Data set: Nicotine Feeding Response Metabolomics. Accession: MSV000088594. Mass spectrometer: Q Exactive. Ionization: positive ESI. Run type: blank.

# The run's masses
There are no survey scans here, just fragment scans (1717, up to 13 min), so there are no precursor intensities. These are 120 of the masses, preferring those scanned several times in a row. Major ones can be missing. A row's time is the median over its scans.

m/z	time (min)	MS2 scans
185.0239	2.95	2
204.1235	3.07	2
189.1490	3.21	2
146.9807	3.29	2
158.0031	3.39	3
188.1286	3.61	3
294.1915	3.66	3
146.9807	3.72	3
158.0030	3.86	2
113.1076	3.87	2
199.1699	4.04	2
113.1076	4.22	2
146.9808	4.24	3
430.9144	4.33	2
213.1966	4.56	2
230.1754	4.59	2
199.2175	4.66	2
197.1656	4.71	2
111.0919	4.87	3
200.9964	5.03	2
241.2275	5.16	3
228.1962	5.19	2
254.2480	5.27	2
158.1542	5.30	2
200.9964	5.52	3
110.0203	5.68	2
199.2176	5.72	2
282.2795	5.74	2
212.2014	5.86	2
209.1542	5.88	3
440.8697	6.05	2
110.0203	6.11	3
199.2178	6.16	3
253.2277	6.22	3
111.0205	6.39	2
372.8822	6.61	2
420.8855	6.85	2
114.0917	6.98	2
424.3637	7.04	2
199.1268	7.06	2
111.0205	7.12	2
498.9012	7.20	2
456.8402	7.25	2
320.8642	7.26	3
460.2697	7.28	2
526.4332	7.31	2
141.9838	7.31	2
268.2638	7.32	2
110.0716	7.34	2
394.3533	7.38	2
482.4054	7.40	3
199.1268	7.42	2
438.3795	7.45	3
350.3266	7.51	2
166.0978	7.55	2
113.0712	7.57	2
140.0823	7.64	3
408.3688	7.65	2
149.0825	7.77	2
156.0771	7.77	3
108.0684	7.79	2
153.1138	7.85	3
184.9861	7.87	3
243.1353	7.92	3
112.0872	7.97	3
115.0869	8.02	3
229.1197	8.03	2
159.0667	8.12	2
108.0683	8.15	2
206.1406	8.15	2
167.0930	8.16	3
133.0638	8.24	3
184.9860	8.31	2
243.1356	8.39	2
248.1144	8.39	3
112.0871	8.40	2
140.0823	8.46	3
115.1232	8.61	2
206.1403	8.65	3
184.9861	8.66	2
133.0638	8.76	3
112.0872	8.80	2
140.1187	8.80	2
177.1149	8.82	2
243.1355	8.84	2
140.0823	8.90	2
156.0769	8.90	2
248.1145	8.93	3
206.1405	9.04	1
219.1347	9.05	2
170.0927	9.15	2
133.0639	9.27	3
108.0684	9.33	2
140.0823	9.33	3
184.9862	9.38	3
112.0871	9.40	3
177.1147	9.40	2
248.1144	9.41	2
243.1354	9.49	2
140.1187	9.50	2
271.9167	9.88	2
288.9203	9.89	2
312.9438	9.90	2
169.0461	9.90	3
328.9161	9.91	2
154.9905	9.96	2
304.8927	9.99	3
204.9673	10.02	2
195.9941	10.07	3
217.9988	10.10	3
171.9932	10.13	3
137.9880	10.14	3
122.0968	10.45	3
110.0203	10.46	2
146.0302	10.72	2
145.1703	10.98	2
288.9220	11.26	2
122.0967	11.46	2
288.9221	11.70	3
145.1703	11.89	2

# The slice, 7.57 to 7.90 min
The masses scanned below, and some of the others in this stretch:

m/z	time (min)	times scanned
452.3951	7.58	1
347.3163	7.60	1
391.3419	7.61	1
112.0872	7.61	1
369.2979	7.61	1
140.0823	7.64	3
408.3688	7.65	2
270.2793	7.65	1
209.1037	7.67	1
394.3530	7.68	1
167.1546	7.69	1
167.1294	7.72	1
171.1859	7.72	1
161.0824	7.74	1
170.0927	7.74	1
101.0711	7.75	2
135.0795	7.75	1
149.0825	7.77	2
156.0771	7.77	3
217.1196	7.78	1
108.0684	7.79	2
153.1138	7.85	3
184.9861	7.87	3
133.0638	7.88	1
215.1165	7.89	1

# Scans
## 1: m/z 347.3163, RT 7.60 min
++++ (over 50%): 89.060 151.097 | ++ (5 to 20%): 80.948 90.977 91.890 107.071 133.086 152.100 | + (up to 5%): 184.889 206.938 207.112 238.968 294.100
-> [M+H]+ of C20H42O4; probably 2-[2-(2-tetradecoxyethoxy)ethoxy]ethanol, CCCCCCCCCCCCCCOCCOCCOCCO or a near isomer. Likely class: Organooxygen compounds.
Fragment ions:
- 107.071 C4H11O3+
- 151.097 C6H15O4+

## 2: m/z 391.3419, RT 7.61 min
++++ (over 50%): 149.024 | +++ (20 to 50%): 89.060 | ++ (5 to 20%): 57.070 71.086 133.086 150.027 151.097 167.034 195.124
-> Ion formula C22H47O5+; adduct and structure open.

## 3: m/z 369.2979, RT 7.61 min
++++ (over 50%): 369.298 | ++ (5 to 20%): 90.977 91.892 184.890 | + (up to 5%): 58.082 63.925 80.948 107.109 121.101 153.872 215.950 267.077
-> Appears at about the same time as scan 1, and together they fit one molecule, C20H42O4, as [M+H]+ there and [M+Na]+ here. That would make the ion C20H42NaO4+.

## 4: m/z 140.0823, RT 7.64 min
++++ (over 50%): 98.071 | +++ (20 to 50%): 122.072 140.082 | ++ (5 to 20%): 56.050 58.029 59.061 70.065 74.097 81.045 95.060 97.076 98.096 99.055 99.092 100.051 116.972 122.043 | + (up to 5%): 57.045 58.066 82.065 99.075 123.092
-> C6H10N3O+; most likely C6H9N3O as [M+H]+. No structure assigned.
Fragment ions:
- 56.050 C3H6N+ (C3H4N2O lost)
- 57.045 C2H5N2+ (C4H5NO lost)
- 58.029 C2H4NO+ (C4H6N2 lost)
- 58.066 C3H8N+ (C3H2N2O lost)
- 59.061 C2H7N2+ (C4H3NO lost)
- 70.065 C4H8N+ (C2H2N2O lost)
- 81.045 C4H5N2+ (C2H5NO lost)
- 82.065 C5H8N+ (CH2N2O lost)
- 95.060 C5H7N2+ (CH3NO lost)
- 97.076 C5H9N2+ (HNCO lost)
- 98.071 C4H8N3+ (C2H2O lost)
- 99.055 C4H7N2O+ (C2H3N lost)
- 100.051 C3H6N3O+ (C3H4 lost)
- 122.072 C6H8N3+ (H2O lost)
- 140.082 C6H10N3O+ (precursor)

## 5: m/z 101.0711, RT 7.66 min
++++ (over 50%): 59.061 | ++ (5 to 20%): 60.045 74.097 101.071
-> C4H9N2O+; most likely C4H8N2O as [M+H]+. No structure assigned.
Fragment ions:
- 59.061 C2H7N2+ (C2H2O lost)
- 60.045 C2H6NO+ (C2H3N lost)
- 101.071 C4H9N2O+ (precursor)

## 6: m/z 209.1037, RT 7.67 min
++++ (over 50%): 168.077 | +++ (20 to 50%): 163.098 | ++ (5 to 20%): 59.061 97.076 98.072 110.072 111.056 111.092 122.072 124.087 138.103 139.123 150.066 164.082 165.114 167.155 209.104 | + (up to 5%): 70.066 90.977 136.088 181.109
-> Ion formula probably C9H13N4O2+.
Fragment ions:
- 59.061 C2H7N2+
- 70.066 C4H8N+
- 97.076 C5H9N2+
- 98.072 C4H8N3+
- 110.072 C5H8N3+ (C4H5NO2 lost)
- 111.056 C5H7N2O+ (C4H6N2O lost)
- 111.092 C6H11N2+ (C3H2N2O2 lost)
- 122.072 C6H8N3+ (C3H5NO2 lost)
- 124.087 C6H10N3+ (C3H3NO2 lost)
- 136.088 C7H10N3+ (C2H3NO2 lost)
- 138.103 C7H12N3+ (C2HNO2 lost)
- 150.066 C7H8N3O+ (C2H5NO lost)
- 163.098 C8H11N4+ (CH2O2 lost)
- 164.082 C8H10N3O+ (CH3NO lost)
- 165.114 C8H13N4+ (CO2 lost)
- 168.077 C7H10N3O2+ (C2H3N lost)
- 181.109 C8H13N4O+ (CO lost)
- 209.104 C9H13N4O2+ (precursor)

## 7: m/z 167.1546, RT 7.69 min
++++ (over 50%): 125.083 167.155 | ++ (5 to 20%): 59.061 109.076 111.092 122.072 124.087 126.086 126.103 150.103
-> Ion formula probably C10H19N2+. The call may need more than this one scan. Some main peaks are unassigned, so the spectrum may be mixed.

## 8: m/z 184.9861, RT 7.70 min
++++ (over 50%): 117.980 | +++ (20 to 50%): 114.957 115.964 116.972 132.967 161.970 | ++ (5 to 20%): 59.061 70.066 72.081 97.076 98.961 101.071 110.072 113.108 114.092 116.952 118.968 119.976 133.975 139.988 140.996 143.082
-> Likely inorganic or metal-containing ion. A better scan would help confirm this.

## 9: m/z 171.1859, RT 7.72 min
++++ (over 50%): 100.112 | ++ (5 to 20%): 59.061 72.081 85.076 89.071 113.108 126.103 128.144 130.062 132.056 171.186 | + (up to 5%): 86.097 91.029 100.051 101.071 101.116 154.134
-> C10H23N2+; most likely C10H22N2 as [M+H]+. No structure assigned.
Fragment ions:
- 59.061 C2H7N2+
- 72.081 C4H10N+ (C6H13N lost)
- 85.076 C4H9N2+ (C6H14 lost)
- 86.097 C5H12N+ (C5H11N lost)
- 100.112 C6H14N+ (C4H9N lost)
- 113.108 C6H13N2+ (C4H10 lost)
- 128.144 C8H18N+ (C2H5N lost)
- 171.186 C10H23N2+ (precursor)

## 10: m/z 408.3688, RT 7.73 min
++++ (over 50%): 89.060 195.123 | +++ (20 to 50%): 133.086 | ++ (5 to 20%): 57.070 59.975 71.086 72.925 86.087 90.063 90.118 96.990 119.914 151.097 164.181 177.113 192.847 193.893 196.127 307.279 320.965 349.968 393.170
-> Tentatively 2-[2-[2-(2-tetradecoxyethoxy)ethoxy]ethoxy]ethanol, CCCCCCCCCCCCCCOCCOCCOCCOCCO or a related isomer (C22H46O5, [M+NH4]+). Likely class: Organooxygen compounds. A better scan would help confirm this.
Fragment ions:
- 57.070 C4H9+
- 71.086 C5H11+
- 151.097 C6H15O4+
- 195.123 C8H19O5+

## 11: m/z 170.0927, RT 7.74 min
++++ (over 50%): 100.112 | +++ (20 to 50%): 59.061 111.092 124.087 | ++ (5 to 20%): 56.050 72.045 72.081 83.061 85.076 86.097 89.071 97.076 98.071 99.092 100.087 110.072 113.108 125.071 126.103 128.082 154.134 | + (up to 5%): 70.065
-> C7H12N3O2+; most likely C7H11N3O2 as [M+H]+. No structure assigned.
Structure candidates, most likely first:
- 6% 1-Methyl-L-histidine, Cn1cnc(CC(N)C(=O)O)c1 as [M+H]+
- 6% 3-methylhistidine, C[n+]1c[nH]cc1CC(N)C(=O)O as [M+H]+
- 4% 2-(1H-imidazol-5-ylmethylamino)propanoic acid, CC(NCc1cnc[nH]1)C(=O)O as [M+H]+
- 84% other
Fragment ions:
- 56.050 C3H6N+
- 59.061 C2H7N2+
- 70.065 C4H8N+
- 72.045 C3H6NO+ (C4H6N2O lost)
- 72.081 C4H10N+ (C3H2N2O2 lost)
- 83.061 C4H7N2+ (C3H5NO2 lost)
- 85.076 C4H9N2+ (C3H3NO2 lost)
- 86.097 C5H12N+ (C2N2O2 lost)
- 89.071 C3H9N2O+ (C4H3NO lost)
- 97.076 C5H9N2+ (C2H3NO2 lost)
- 98.071 C4H8N3+ (C3H4O2 lost)
- 99.092 C5H11N2+ (C2HNO2 lost)
- 100.087 C4H10N3+ (C3H2O2 lost)
- 110.072 C5H8N3+ (C2H4O2 lost)
- 111.092 C6H11N2+ (CHNO2 lost)
- 124.087 C6H10N3+ (CH2O2 lost)
- 125.071 C6H9N2O+ (CH3NO lost)
- 126.103 C6H12N3+ (CO2 lost)
- 128.082 C5H10N3O+ (C2H2O lost)

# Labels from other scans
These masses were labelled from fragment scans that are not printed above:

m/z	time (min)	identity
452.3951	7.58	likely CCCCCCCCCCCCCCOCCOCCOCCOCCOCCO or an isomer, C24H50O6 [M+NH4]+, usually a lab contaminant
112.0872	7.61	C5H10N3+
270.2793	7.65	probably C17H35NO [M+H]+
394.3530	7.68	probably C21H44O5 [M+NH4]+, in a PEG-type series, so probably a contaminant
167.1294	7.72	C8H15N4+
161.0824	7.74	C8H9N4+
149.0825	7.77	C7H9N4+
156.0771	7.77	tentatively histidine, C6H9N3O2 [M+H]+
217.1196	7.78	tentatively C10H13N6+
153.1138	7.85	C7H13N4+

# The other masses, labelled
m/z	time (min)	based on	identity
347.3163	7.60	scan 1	likely 2-[2-(2-tetradecoxyethoxy)ethoxy]ethanol or an isomer, C20H42O4 [M+H]+, usually a lab contaminant
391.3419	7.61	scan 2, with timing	probably [M+H]+ of the molecule that gives 408.3688 (C22H46O5), usually a lab contaminant
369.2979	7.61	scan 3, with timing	probably [M+Na]+ of the molecule that gives 347.3163 (likely 2-[2-(2-tetradecoxyethoxy)ethoxy]ethanol or an isomer), usually a lab contaminant
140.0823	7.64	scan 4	probably C6H9N3O [M+H]+
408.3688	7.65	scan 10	tentatively 2-[2-[2-(2-tetradecoxyethoxy)ethoxy]ethoxy]ethanol or an isomer, C22H46O5 [M+NH4]+, usually a lab contaminant
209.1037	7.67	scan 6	tentatively C9H13N4O2+
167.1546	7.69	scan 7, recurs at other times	tentatively C10H19N2+ (the spectrum may be mixed) (perhaps background, or a peak's tail)
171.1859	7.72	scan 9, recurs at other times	probably C10H22N2 [M+H]+ (perhaps background, or a peak's tail)
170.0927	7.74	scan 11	probably C7H11N3O2 [M+H]+
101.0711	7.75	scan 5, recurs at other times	probably C4H8N2O [M+H]+ (perhaps background, or a peak's tail)
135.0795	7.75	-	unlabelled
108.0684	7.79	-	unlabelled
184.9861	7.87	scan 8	probably an inorganic or metal-containing ion
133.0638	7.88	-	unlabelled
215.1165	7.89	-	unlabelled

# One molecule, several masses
- At 7.60 min, 2 masses probably come from one molecule, likely 2-[2-(2-tetradecoxyethoxy)ethoxy]ethanol or an isomer (C20H42O4), usually a lab contaminant: 347.3163 [M+H]+ and 369.2979 [M+Na]+.
- At 7.65 min, 2 masses probably come from one molecule, tentatively 2-[2-[2-(2-tetradecoxyethoxy)ethoxy]ethoxy]ethanol or an isomer (C22H46O5), usually a lab contaminant: 408.3688 [M+NH4]+ and 391.3419 [M+H]+.